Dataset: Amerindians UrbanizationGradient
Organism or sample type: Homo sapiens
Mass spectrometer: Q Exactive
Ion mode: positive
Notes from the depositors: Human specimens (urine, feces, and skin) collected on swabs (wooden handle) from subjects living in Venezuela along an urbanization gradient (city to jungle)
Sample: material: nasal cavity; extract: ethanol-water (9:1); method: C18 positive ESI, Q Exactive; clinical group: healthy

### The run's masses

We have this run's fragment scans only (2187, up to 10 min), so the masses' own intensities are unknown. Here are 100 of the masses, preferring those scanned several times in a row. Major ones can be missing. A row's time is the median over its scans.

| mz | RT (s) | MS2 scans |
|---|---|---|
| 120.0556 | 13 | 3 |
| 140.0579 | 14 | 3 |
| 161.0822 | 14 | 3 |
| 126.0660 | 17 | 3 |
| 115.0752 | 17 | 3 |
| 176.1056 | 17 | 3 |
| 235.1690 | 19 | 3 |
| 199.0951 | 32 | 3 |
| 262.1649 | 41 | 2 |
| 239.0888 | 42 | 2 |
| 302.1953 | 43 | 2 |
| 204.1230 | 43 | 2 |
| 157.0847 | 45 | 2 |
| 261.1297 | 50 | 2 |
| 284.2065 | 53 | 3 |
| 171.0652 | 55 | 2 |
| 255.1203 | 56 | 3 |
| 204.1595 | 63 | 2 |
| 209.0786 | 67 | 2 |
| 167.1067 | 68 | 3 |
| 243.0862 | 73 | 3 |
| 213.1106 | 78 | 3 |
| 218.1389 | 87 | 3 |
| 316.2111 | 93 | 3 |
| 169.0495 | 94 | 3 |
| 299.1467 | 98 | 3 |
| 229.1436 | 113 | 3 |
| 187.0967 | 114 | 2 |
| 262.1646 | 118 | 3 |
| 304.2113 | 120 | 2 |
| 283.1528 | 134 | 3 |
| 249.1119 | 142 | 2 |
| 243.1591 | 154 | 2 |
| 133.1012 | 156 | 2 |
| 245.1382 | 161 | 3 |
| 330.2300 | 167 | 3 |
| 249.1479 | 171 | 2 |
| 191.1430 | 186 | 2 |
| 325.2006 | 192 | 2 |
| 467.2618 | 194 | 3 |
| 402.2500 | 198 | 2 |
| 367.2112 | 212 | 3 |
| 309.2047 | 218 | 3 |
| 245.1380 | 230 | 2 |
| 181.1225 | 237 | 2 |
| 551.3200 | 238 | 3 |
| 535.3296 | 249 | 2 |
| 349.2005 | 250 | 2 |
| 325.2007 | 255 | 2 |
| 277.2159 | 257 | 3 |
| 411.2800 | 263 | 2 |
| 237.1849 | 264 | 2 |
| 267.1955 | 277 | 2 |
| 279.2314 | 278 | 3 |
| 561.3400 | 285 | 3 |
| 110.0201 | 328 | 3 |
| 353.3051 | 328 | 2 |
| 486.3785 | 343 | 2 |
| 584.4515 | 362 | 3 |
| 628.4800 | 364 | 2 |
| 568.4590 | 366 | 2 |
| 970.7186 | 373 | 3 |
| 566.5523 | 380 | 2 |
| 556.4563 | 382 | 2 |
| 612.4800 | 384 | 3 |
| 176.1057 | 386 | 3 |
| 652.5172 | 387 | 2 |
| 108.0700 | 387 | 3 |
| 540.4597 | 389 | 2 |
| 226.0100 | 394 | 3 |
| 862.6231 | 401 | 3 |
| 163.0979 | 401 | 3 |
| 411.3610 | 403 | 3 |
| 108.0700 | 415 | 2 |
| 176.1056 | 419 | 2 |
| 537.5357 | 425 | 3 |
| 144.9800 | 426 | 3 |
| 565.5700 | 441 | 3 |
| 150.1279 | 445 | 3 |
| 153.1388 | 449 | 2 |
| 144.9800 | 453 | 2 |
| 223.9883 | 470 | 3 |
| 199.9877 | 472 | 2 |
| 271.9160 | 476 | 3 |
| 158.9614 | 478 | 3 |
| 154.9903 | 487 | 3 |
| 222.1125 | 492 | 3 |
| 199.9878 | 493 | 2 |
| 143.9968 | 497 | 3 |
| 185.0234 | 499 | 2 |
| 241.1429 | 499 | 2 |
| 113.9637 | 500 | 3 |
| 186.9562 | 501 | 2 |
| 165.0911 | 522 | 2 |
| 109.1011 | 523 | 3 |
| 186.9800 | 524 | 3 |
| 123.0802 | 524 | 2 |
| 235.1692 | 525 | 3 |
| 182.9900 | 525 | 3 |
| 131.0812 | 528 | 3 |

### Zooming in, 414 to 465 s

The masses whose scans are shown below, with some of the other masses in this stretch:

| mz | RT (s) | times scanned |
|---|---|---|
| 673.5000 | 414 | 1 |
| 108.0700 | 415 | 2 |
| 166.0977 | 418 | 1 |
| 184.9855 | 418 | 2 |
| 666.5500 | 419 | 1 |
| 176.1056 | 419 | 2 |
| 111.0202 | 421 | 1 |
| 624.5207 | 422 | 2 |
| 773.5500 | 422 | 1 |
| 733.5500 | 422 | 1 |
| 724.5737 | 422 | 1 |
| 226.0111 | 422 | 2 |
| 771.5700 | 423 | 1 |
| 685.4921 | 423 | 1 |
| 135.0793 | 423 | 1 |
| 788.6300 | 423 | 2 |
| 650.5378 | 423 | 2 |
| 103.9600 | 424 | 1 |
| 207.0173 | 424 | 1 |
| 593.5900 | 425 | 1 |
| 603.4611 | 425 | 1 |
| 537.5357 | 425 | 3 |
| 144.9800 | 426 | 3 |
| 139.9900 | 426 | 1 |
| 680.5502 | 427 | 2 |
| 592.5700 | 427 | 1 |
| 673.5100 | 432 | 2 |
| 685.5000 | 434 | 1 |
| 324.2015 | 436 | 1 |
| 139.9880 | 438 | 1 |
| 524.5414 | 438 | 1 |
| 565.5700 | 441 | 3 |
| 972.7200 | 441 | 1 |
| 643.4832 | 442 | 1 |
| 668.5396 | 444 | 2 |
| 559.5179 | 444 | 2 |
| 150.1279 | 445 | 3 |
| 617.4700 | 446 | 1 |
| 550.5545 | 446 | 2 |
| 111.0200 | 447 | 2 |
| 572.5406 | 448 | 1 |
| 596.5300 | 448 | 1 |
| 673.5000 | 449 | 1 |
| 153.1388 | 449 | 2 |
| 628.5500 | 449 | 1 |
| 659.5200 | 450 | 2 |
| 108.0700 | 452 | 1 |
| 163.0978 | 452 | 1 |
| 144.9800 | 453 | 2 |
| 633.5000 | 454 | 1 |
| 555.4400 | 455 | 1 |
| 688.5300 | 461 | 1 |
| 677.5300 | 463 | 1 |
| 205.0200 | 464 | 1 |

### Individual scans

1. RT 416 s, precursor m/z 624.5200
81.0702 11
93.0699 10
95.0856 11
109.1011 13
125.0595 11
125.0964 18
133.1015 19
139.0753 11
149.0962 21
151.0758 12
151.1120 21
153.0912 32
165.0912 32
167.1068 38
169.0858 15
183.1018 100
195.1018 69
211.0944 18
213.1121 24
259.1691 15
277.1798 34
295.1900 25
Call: Ion formula probably C37H70NO6+. Estimated probability 0.52.
Fragment ions: 295.1900 C17H27O4+; 277.1798 C17H25O3+; 259.1691 C17H23O2+; 213.1121 C11H17O4+; 195.1018 C11H15O3+; 183.1018 C10H15O3+; 169.0858 C9H13O3+; 167.1068 C10H15O2+; 165.0912 C10H13O2+; 153.0912 C9H13O2+; 151.1120 C10H15O+; 151.0758 C9H11O2+; 139.0753 C8H11O2+; 125.0595 C7H9O2+; 109.1011 C8H13+; 95.0856 C7H11+; 93.0699 C7H9+; 81.0702 C6H9+

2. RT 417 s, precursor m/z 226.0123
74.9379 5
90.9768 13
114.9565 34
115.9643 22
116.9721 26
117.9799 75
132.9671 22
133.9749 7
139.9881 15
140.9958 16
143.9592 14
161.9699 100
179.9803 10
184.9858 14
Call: Reads as inorganic or metal-containing ion. Estimated probability 0.80.

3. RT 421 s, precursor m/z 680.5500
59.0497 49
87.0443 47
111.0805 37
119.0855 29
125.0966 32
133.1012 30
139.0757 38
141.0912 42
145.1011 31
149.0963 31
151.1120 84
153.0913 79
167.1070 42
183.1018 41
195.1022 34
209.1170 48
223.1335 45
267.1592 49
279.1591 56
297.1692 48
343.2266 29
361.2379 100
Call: By mass alone: 145.1011 C11H13+, 119.0855 C9H11+, 87.0443 C4H7O2+, 59.0497 C3H7O+. Candidate ion formulas, none certain: C40H74NO7+, score 0.20.

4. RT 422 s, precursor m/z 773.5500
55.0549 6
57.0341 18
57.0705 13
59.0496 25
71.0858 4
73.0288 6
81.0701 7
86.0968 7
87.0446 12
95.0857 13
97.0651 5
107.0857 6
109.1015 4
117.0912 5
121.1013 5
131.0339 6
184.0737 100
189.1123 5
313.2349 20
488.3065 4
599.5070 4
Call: By mass alone: 107.0857 C8H11+, 97.0651 C6H9O+, 95.0857 C7H11+, 87.0446 C4H7O2+, 86.0968 C5H12N+, 81.0701 C6H9+, 73.0288 C3H5O2+, 59.0496 C3H7O+, 57.0705 C4H9+, 57.0341 C3H5O+, 55.0549 C4H7+.

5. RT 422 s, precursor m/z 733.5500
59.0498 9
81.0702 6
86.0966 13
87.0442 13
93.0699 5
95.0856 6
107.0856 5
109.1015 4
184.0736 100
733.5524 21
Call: Ion formula probably C39H78N2O8P+. Another ion of the same compound would help confirm this. Estimated probability 0.64.
Fragment ions: 733.5524 precursor; 184.0736 C5H15NO4P+; 109.1015 C8H13+; 107.0856 C8H11+; 95.0856 C7H11+; 93.0699 C7H9+; 87.0442 C4H7O2+; 86.0966 C5H12N+; 81.0702 C6H9+; 59.0498 C3H7O+

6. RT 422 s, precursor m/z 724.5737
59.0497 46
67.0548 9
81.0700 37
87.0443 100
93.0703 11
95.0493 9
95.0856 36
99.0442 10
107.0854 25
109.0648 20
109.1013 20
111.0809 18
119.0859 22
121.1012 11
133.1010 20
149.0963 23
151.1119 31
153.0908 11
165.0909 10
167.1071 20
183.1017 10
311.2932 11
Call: By mass alone: 119.0859 C9H11+, 111.0809 C7H11O+, 109.1013 C8H13+, 107.0854 C8H11+, 95.0856 C7H11+, 93.0703 C7H9+, 87.0443 C4H7O2+, 81.0700 C6H9+, 67.0548 C5H7+, 59.0497 C3H7O+. Candidate ion formulas, none certain: C42H78NO8+, score 0.49.

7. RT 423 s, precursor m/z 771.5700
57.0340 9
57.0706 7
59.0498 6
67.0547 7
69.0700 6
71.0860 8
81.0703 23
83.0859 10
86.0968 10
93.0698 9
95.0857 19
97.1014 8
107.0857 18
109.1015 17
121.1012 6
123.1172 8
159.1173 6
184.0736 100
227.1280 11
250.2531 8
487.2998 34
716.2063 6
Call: By mass alone: 159.1173 C12H15+, 123.1172 C9H15+, 109.1015 C8H13+, 107.0857 C8H11+, 97.1014 C7H13+, 95.0857 C7H11+, 93.0698 C7H9+, 86.0968 C5H12N+, 83.0859 C6H11+, 81.0703 C6H9+, 71.0860 C5H11+, 69.0700 C5H9+, 67.0547 C5H7+, 59.0498 C3H7O+, 57.0706 C4H9+, 57.0340 C3H5O+.

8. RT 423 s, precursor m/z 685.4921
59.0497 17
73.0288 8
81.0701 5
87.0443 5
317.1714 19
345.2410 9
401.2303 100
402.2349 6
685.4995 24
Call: By mass alone: 87.0443 C4H7O2+, 81.0701 C6H9+, 73.0288 C3H5O2+, 59.0497 C3H7O+. Candidate ion formulas, none certain: C37H70N2O7P+, score 0.14.

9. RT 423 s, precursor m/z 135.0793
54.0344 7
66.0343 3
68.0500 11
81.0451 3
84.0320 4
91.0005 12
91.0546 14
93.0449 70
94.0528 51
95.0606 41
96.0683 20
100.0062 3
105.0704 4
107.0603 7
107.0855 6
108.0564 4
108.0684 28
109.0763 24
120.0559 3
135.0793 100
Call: Precursor loses HCN to 108.0684. By mass alone: 107.0855 C8H11+, 107.0603 C6H7N2+, 105.0704 C8H9+, 95.0606 C5H7N2+, 93.0449 C5H5N2+, 91.0546 C7H7+, 68.0500 C4H6N+. Commonly read as 91.0546 (benzyl or tropylium), though other structures fit.

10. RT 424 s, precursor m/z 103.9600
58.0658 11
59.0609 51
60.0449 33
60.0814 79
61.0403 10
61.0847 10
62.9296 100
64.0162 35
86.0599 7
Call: Unassigned.

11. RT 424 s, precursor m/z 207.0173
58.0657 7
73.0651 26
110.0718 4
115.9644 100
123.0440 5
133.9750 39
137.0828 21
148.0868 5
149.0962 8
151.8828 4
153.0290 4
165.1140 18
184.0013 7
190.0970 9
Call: Reads as inorganic or metal-containing ion. A better scan would help confirm this. Estimated probability 0.77.

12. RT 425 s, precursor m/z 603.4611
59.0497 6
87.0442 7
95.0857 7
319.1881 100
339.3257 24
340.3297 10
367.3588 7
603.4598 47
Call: Ion formula probably C35H64NaO6+. A better scan would help confirm this. Estimated probability 0.72.
Fragment ions: 603.4598 precursor; 367.3588 C24H47O2+; 339.3257 C22H43O2+; 319.1881 C17H28NaO4+; 95.0857 C7H11+; 87.0442 C4H7O2+; 59.0497 C3H7O+

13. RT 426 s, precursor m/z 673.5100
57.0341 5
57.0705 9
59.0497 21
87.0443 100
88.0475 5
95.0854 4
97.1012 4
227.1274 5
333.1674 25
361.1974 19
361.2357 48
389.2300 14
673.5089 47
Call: By mass alone: 87.0443 C4H7O2+, 59.0497 C3H7O+, 57.0705 C4H9+.

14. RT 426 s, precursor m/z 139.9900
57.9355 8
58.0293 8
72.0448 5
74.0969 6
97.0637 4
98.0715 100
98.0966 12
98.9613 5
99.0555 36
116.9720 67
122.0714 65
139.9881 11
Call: No annotation.

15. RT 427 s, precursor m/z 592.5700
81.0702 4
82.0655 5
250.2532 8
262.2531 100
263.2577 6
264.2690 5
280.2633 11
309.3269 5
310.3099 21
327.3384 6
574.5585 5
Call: Likely formula C38H73NO3 ([M+H]+, ion C38H74NO3+). Estimated probability 0.95. Class: Fatty Acyls.
Fragment ions: 574.5585 C38H72NO2+ (H2O lost); 310.3099 C20H40NO+; 280.2633 C18H34NO+; 264.2690 C18H34N+; 262.2531 C18H32N+; 250.2532 C17H32N+; 82.0655 C5H8N+; 81.0702 C6H9+

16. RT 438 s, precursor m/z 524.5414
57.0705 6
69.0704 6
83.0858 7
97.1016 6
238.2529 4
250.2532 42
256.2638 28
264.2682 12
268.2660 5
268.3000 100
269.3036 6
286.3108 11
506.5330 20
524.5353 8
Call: Likely formula C34H69NO2 ([M+H]+, ion C34H70NO2+). Estimated probability 0.93.
Fragment ions: 524.5353 precursor; 506.5330 C34H68NO+ (H2O lost); 286.3108 C18H40NO+; 268.3000 C18H38N+; 264.2682 C18H34N+; 256.2638 C16H34NO+; 250.2532 C17H32N+; 238.2529 C16H32N+; 97.1016 C7H13+; 83.0858 C6H11+; 69.0704 C5H9+; 57.0705 C4H9+

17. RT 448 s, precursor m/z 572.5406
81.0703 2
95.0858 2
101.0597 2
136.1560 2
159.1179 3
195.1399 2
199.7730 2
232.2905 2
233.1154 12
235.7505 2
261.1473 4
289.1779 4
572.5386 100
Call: By mass alone: 159.1179 C12H15+, 95.0858 C7H11+, 81.0703 C6H9+.

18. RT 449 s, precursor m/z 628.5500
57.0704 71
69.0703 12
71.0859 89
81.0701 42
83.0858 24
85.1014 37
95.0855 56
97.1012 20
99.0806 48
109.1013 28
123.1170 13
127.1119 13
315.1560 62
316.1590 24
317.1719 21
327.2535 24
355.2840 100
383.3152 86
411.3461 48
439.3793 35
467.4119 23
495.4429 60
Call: Level 3: TG 34:0 | C37H70O6 | [M+NH4]+. Only the total of carbons and double bonds is known.
Fragment ions: 495.4429 C31H59O4+; 467.4119 C29H55O4+; 439.3793 C27H51O4+; 411.3461 C25H47O4+; 383.3152 C23H43O4+; 355.2840 C21H39O4+; 327.2535 C19H35O4+; 127.1119 C8H15O+; 123.1170 C9H15+; 109.1013 C8H13+; 99.0806 C6H11O+; 97.1012 C7H13+; 95.0855 C7H11+; 85.1014 C6H13+; 83.0858 C6H11+; 81.0701 C6H9+; 71.0859 C5H11+; 69.0703 C5H9+; 57.0704 C4H9+

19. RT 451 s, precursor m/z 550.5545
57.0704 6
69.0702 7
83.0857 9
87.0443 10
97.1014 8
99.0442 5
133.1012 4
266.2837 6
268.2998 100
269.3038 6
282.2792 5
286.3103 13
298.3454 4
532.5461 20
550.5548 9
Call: Likely formula C36H71NO2 ([M+H]+, ion C36H72NO2+). Estimated probability 0.74.
Fragment ions: 550.5548 precursor; 532.5461 C36H70NO+ (H2O lost); 298.3454 C20H44N+; 286.3103 C18H40NO+; 282.2792 C18H36NO+; 268.2998 C18H38N+; 266.2837 C18H36N+; 99.0442 C5H7O2+; 97.1014 C7H13+; 87.0443 C4H7O2+; 83.0857 C6H11+; 69.0702 C5H9+; 57.0704 C4H9+
Candidates for C36H71NO2 [M+H]+, with the chance of each: CCCCCCCCC=CCCCCCCCC(=O)NCCC(O)CCCCCCCCCCCCCCC (in silico), p=0.07; CCCCCCCCC=CCCCCCCCC(=O)NC(C)C(O)CCCCCCCCCCCCCCC (in silico), p=0.04; other, p=0.89

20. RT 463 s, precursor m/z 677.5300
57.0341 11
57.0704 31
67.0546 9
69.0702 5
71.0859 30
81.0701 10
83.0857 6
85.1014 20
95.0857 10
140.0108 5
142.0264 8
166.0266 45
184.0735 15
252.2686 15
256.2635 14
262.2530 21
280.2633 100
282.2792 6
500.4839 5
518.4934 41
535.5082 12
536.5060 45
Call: Ion formula probably C37H75NO7P+. What was isolated is the M+1 isotope of that ion. Estimated probability 0.56.

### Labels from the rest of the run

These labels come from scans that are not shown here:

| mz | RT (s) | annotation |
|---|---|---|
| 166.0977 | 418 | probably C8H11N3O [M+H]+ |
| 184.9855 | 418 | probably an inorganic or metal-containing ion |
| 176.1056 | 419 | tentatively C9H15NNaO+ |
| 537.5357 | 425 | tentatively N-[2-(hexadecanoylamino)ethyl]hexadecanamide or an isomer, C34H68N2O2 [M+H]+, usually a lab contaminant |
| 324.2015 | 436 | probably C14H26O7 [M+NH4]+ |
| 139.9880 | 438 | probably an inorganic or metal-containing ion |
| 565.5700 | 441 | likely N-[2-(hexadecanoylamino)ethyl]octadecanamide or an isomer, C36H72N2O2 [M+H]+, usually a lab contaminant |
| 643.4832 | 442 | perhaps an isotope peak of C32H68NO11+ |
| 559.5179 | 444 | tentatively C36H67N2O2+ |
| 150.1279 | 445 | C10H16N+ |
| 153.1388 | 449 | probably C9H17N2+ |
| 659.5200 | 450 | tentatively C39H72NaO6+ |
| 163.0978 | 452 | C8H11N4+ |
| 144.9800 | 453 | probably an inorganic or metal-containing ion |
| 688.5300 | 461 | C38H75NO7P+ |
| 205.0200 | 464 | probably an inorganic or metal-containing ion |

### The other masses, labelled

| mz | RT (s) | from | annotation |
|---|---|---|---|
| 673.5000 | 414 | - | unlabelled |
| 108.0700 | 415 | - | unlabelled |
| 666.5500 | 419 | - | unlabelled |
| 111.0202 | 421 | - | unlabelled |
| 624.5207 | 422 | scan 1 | tentatively C37H70NO6+ |
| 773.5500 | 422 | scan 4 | unlabelled |
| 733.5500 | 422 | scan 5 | tentatively C39H78N2O8P+ |
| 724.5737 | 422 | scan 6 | unlabelled |
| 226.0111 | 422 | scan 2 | probably an inorganic or metal-containing ion |
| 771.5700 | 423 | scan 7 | unlabelled |
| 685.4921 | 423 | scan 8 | unlabelled |
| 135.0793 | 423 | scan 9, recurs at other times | unlabelled (perhaps background, or a peak's tail) |
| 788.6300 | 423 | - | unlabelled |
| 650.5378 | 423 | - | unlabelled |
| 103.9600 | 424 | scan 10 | unlabelled |
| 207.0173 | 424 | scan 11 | probably an inorganic or metal-containing ion |
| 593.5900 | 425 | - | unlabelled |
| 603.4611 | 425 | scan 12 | tentatively C35H64NaO6+ |
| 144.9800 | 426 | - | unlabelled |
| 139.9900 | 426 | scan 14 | unlabelled |
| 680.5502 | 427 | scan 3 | unlabelled |
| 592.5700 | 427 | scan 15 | probably C38H73NO3 [M+H]+ |
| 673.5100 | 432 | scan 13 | unlabelled |
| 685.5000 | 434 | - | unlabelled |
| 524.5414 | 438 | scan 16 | probably C34H69NO2 [M+H]+ |
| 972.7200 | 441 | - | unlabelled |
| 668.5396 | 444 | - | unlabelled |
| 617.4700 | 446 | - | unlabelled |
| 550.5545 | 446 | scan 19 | probably C36H71NO2 [M+H]+ |
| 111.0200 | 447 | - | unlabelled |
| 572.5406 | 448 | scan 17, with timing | probably [M+Na]+ of the molecule that gives 550.5545 (C36H71NO2) |
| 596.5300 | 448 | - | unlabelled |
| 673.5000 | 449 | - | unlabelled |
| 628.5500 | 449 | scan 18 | TG 34:0, C37H70O6 [M+NH4]+ |
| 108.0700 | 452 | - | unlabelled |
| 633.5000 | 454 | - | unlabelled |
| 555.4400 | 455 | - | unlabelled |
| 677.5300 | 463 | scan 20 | perhaps an isotope peak of C37H75NO7P+ |

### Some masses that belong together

- At 446 s, 2 masses probably come from one molecule, C36H71NO2: 550.5545 [M+H]+ and 572.5406 [M+Na]+.